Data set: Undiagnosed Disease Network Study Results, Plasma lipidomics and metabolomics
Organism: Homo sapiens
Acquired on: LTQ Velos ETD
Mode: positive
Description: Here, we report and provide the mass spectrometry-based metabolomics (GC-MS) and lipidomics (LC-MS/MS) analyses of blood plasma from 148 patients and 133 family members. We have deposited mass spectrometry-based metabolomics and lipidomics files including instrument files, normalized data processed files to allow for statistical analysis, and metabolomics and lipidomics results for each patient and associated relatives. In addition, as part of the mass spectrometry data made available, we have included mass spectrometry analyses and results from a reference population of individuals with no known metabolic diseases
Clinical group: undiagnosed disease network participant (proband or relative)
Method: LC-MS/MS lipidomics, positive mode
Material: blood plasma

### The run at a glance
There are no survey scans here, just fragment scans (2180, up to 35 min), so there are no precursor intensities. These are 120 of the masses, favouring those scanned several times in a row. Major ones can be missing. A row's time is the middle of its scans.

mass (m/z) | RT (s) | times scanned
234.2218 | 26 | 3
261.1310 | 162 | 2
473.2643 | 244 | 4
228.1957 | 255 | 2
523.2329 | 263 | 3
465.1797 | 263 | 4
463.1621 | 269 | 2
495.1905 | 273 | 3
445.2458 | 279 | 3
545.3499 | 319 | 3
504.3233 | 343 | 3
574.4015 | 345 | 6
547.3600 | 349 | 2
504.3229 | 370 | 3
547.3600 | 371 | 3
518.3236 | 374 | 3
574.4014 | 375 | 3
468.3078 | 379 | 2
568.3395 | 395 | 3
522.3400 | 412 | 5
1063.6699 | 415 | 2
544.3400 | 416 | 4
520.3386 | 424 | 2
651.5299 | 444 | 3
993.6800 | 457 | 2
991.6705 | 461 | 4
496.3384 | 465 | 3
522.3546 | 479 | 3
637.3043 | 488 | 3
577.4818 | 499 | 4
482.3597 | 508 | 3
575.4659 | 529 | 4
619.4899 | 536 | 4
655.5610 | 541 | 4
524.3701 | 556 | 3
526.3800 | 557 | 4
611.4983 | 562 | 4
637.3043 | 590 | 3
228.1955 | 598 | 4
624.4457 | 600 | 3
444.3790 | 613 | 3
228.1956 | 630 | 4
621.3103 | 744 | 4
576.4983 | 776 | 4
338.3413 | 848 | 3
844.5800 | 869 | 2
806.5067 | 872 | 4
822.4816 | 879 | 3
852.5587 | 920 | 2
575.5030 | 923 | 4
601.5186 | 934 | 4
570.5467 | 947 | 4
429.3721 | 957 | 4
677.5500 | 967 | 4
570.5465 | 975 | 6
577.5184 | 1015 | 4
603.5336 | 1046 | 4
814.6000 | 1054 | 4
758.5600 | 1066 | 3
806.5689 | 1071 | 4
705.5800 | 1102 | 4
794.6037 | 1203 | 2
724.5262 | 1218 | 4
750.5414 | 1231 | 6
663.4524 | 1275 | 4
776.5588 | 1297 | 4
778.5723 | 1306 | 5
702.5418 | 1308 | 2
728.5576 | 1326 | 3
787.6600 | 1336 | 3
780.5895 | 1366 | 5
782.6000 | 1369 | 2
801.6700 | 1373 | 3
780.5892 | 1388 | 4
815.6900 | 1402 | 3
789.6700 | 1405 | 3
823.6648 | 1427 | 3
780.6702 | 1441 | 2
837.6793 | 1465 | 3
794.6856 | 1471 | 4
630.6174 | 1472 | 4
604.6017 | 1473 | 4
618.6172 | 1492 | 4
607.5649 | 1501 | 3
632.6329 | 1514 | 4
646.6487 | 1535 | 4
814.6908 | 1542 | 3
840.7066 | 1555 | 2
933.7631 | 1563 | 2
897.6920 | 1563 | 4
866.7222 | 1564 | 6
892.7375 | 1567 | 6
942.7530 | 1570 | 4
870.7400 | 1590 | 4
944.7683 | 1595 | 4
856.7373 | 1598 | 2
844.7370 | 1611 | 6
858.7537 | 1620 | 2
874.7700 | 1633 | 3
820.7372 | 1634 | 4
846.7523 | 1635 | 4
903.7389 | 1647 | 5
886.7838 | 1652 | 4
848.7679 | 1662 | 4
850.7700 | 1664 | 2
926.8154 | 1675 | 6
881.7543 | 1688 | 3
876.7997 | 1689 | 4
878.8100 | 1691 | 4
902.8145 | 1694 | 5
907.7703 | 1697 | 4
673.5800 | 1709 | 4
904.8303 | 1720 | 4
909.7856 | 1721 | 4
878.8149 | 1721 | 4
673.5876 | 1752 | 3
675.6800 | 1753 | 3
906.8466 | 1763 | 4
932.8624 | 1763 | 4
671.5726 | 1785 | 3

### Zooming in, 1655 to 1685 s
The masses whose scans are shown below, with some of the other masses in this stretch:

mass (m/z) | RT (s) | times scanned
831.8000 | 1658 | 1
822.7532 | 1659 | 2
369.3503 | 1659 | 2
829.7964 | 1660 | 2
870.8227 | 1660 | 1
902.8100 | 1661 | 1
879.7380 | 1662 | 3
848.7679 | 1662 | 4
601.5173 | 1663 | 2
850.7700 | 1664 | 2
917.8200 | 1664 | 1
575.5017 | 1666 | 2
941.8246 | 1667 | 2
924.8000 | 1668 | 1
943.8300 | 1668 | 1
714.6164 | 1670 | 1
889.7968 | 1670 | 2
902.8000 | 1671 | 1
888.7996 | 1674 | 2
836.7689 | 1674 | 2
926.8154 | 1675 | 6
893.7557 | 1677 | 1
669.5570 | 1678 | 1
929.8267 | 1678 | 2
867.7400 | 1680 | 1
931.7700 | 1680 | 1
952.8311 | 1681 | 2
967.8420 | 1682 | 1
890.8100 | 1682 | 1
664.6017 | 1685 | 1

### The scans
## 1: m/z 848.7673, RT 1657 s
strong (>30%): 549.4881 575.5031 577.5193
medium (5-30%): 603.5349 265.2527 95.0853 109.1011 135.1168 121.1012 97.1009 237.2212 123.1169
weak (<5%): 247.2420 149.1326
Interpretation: triacylglycerol; TG 50:2; C53H98O6; [M+NH4]+.
Peaks: m/z 603.5349 C39H71O4+; m/z 577.5193 C37H69O4+; m/z 575.5031 C37H67O4+; m/z 549.4881 C35H65O4+; m/z 265.2527 C18H33O+; m/z 247.2420 C18H31+; m/z 237.2212 C16H29O+; m/z 149.1326 C11H17+; m/z 135.1168 C10H15+; m/z 123.1169 C9H15+; m/z 121.1012 C9H13+; m/z 109.1011 C8H13+; m/z 97.1009 C7H13+; m/z 95.0853 C7H11+

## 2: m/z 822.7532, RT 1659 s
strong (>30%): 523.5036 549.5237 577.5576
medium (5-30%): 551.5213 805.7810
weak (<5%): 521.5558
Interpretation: Tentative composition C51H100NO6+. This scan alone may not settle the call.

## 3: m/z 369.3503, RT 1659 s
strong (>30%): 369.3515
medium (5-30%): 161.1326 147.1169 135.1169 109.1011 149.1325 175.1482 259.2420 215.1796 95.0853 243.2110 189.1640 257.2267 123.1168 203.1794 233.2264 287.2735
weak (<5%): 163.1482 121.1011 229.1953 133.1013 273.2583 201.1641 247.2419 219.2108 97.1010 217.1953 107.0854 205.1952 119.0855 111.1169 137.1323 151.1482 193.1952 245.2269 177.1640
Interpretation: Ion formula C27H45+; adduct and structure open. Likely class: Steroids and steroid derivatives.
Peaks: m/z 369.3515 C27H45+ (precursor); m/z 287.2735 C21H35+ loss of C6H10; m/z 273.2583 C20H33+ loss of C7H12; m/z 259.2420 C19H31+; m/z 257.2267 C19H29+; m/z 247.2419 C18H31+; m/z 245.2269 C18H29+; m/z 243.2110 C18H27+; m/z 233.2264 C17H29+; m/z 229.1953 C17H25+; m/z 219.2108 C16H27+; m/z 217.1953 C16H25+; m/z 215.1796 C16H23+; m/z 205.1952 C15H25+; m/z 203.1794 C15H23+; m/z 201.1641 C15H21+; m/z 193.1952 C14H25+; m/z 189.1640 C14H21+; m/z 177.1640 C13H21+; m/z 175.1482 C13H19+; m/z 163.1482 C12H19+; m/z 161.1326 C12H17+; m/z 151.1482 C11H19+; m/z 149.1325 C11H17+; m/z 147.1169 C11H15+; m/z 137.1323 C10H17+; m/z 135.1169 C10H15+; m/z 133.1013 C10H13+; m/z 123.1168 C9H15+; m/z 121.1011 C9H13+; m/z 119.0855 C9H11+; m/z 111.1169 C8H15+; m/z 109.1011 C8H13+; m/z 107.0854 C8H11+; m/z 97.1010 C7H13+; m/z 95.0853 C7H11+

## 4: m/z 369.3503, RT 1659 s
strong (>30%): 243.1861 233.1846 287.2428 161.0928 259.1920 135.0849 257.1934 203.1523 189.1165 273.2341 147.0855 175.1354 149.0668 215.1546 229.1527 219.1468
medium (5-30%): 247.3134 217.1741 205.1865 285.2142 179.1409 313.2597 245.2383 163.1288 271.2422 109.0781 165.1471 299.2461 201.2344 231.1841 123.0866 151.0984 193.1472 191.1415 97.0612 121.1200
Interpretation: Ion formula C27H45+; adduct and structure open. This scan alone may not settle the call. Much of the strong signal is not assigned to this ion.

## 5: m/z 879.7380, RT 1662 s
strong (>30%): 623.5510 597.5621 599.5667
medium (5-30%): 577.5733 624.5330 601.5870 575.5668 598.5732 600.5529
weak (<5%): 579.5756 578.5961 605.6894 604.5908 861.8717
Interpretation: Ion formula C55H100NaO6+; adduct and structure open. This scan alone may not settle the call.

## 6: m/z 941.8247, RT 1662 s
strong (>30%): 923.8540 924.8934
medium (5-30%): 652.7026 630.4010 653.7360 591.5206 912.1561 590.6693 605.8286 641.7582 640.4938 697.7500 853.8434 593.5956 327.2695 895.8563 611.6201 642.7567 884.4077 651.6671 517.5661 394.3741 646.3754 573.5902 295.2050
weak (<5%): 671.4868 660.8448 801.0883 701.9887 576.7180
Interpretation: Tentative composition C59H109N2O6+. This ion alone may not settle the call.

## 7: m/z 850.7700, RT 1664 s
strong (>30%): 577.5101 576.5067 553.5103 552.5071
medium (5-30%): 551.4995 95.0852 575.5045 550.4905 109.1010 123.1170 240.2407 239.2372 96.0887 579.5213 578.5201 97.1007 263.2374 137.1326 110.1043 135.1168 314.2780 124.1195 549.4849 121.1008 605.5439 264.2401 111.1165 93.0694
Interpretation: Fragments with one fitting formula: 137.1326 C10H17+, 135.1168 C10H15+, 123.1170 C9H15+, 121.1008 C9H13+, 111.1165 C8H15+, 109.1010 C8H13+, 97.1007 C7H13+, 95.0852 C7H11+, 93.0694 C7H9+. No confident formula. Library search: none.

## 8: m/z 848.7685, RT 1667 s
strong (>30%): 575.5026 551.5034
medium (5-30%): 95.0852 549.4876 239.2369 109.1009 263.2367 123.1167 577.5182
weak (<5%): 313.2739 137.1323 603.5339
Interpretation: triacylglycerol; TG 50:2; C53H98O6; [M+NH4]+.
Peaks: m/z 603.5339 C39H71O4+; m/z 577.5182 C37H69O4+; m/z 575.5026 C37H67O4+; m/z 551.5034 C35H67O4+; m/z 549.4876 C35H65O4+; m/z 313.2739 C19H37O3+; m/z 263.2367 C18H31O+; m/z 239.2369 C16H31O+; m/z 137.1323 C10H17+; m/z 123.1167 C9H15+; m/z 109.1009 C8H13+; m/z 95.0852 C7H11+

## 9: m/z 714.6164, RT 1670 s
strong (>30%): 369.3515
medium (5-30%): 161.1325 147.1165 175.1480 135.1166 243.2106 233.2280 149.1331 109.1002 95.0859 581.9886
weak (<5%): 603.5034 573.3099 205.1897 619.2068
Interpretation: cholesteryl ester; CE 22:6; C49H76O2; [M+NH4]+. The chain is known only by its carbons and double bonds.
Peaks: m/z 369.3515 C27H45+; m/z 243.2106 C18H27+; m/z 175.1480 C13H19+; m/z 161.1325 C12H17+; m/z 149.1331 C11H17+; m/z 147.1165 C11H15+; m/z 135.1166 C10H15+; m/z 109.1002 C8H13+; m/z 95.0859 C7H11+

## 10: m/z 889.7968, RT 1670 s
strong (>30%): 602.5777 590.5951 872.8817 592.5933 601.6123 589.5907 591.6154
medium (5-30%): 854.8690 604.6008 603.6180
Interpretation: Tentative composition C55H105N2O6+. This ion alone may not settle the call.

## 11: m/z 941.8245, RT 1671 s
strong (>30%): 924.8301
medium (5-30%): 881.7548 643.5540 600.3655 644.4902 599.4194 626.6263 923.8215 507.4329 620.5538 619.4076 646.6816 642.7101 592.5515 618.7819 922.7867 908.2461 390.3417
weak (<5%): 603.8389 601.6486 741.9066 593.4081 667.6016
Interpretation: Tentative composition C59H109N2O6+. This ion alone may not settle the call.

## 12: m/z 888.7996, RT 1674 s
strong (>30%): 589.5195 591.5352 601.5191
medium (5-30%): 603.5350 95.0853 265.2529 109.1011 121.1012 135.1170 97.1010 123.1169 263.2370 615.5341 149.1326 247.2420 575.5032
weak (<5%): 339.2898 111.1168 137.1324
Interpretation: Level 3: TG 53:3 | C56H102O6 | [M+NH4]+.
Peaks: m/z 615.5341 C40H71O4+; m/z 603.5350 C39H71O4+; m/z 601.5191 C39H69O4+; m/z 591.5352 C38H71O4+; m/z 589.5195 C38H69O4+; m/z 575.5032 C37H67O4+; m/z 339.2898 C21H39O3+; m/z 265.2529 C18H33O+; m/z 263.2370 C18H31O+; m/z 247.2420 C18H31+; m/z 149.1326 C11H17+; m/z 137.1324 C10H17+; m/z 135.1170 C10H15+; m/z 123.1169 C9H15+; m/z 121.1012 C9H13+; m/z 111.1168 C8H15+; m/z 109.1011 C8H13+; m/z 97.1010 C7H13+; m/z 95.0853 C7H11+

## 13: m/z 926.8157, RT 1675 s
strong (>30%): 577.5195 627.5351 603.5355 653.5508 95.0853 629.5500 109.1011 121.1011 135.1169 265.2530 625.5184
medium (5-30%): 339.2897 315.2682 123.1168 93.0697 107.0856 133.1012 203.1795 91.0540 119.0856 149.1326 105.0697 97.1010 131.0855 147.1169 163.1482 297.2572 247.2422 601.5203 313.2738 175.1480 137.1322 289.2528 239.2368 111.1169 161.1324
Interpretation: triacylglycerol; TG 56:5; C59H104O6; [M+NH4]+.
Peaks: m/z 653.5508 C43H73O4+; m/z 629.5500 C41H73O4+; m/z 627.5351 C41H71O4+; m/z 625.5184 C41H69O4+; m/z 603.5355 C39H71O4+; m/z 601.5203 C39H69O4+; m/z 577.5195 C37H69O4+; m/z 339.2897 C21H39O3+; m/z 315.2682 C22H35O+; m/z 313.2738 C19H37O3+; m/z 297.2572 C22H33+; m/z 289.2528 C20H33O+; m/z 265.2530 C18H33O+; m/z 247.2422 C18H31+; m/z 239.2368 C16H31O+; m/z 203.1795 C15H23+; m/z 175.1480 C13H19+; m/z 163.1482 C12H19+; m/z 161.1324 C12H17+; m/z 149.1326 C11H17+; m/z 147.1169 C11H15+; m/z 137.1322 C10H17+; m/z 135.1169 C10H15+; m/z 133.1012 C10H13+; m/z 131.0855 C10H11+; m/z 123.1168 C9H15+; m/z 121.1011 C9H13+; m/z 119.0856 C9H11+; m/z 111.1169 C8H15+; m/z 109.1011 C8H13+; m/z 107.0856 C8H11+; m/z 105.0697 C8H9+; m/z 97.1010 C7H13+; m/z 95.0853 C7H11+; m/z 93.0697 C7H9+; m/z 91.0540 C7H7+

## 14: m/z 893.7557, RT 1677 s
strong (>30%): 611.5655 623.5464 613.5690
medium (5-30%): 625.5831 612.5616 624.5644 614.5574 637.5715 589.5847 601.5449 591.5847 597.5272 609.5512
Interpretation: Elutes with scan 12, and the two masses fit one molecule, C56H102O6, as [M+NH4]+ there and [M+Na]+ here. That would make the ion C56H102NaO6+.

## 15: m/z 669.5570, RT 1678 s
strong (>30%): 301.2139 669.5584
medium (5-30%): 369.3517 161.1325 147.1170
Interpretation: A weak lead: CE 18:3, C45H74O2, [M+Na]+.
Peaks: m/z 669.5584 C45H74NaO2+ (precursor); m/z 369.3517 C27H45+; m/z 301.2139 C18H30NaO2+; m/z 161.1325 C12H17+; m/z 147.1170 C11H15+

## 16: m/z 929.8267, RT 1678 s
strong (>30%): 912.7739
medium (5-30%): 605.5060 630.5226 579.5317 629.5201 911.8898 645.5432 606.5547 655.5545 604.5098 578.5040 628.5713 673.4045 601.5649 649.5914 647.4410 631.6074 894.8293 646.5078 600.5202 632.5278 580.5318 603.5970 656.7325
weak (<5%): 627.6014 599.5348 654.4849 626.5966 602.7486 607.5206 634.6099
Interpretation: Tentative composition C58H109N2O6+. This ion alone may not settle the call.

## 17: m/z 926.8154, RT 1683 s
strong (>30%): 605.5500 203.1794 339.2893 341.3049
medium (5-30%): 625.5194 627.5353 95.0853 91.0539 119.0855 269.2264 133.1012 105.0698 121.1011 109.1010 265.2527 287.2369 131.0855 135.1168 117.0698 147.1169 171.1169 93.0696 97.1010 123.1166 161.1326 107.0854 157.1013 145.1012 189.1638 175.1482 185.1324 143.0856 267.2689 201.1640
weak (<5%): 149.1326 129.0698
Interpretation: [M+NH4]+ of TG 56:5, C59H104O6 (rule-based lipid annotation).
Peaks: m/z 627.5353 C41H71O4+; m/z 625.5194 C41H69O4+; m/z 605.5500 C39H73O4+; m/z 341.3049 C21H41O3+; m/z 339.2893 C21H39O3+; m/z 287.2369 C20H31O+; m/z 269.2264 C20H29+; m/z 267.2689 C18H35O+; m/z 265.2527 C18H33O+; m/z 203.1794 C15H23+; m/z 201.1640 C15H21+; m/z 189.1638 C14H21+; m/z 185.1324 C14H17+; m/z 175.1482 C13H19+; m/z 171.1169 C13H15+; m/z 161.1326 C12H17+; m/z 157.1013 C12H13+; m/z 149.1326 C11H17+; m/z 147.1169 C11H15+; m/z 145.1012 C11H13+; m/z 143.0856 C11H11+; m/z 135.1168 C10H15+; m/z 133.1012 C10H13+; m/z 131.0855 C10H11+; m/z 129.0698 C10H9+; m/z 123.1166 C9H15+; m/z 121.1011 C9H13+; m/z 119.0855 C9H11+; m/z 117.0698 C9H9+; m/z 109.1010 C8H13+; m/z 107.0854 C8H11+; m/z 105.0698 C8H9+; m/z 97.1010 C7H13+; m/z 95.0853 C7H11+; m/z 93.0696 C7H9+; m/z 91.0539 C7H7+

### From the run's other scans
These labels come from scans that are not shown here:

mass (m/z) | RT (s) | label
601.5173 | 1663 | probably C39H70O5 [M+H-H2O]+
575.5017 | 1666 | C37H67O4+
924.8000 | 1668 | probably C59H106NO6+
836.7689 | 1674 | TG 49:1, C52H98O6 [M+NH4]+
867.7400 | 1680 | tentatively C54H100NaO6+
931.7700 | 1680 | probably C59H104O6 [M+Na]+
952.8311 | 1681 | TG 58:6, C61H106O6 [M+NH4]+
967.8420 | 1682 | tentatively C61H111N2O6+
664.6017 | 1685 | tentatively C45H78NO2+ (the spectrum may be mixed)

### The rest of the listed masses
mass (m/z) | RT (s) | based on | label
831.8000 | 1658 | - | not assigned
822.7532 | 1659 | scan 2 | tentatively C51H100NO6+
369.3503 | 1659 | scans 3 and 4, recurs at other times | C27H45+ (perhaps background, or a peak's tail)
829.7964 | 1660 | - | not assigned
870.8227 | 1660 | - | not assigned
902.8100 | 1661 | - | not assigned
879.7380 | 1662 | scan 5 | probably C55H100NaO6+
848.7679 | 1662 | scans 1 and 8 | TG 50:2, C53H98O6 [M+NH4]+
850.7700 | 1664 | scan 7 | not assigned
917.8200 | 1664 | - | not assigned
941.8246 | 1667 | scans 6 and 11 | tentatively C59H109N2O6+
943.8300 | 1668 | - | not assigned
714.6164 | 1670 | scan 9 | CE 22:6, C49H76O2 [M+NH4]+
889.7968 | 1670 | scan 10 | tentatively C55H105N2O6+
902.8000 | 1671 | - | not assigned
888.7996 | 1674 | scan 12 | TG 53:3, C56H102O6 [M+NH4]+
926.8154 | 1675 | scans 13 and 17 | TG 56:5, C59H104O6 [M+NH4]+
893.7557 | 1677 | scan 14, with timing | probably [M+Na]+ of the molecule that gives 888.7996 (TG 53:3)
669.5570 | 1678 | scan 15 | tentatively CE 18:3, C45H74O2 [M+Na]+
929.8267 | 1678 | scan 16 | tentatively C58H109N2O6+
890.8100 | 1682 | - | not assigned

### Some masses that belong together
- At 1674 s, 2 masses probably come from one molecule, TG 53:3 (C56H102O6): 888.7996 [M+NH4]+ and 893.7557 [M+Na]+.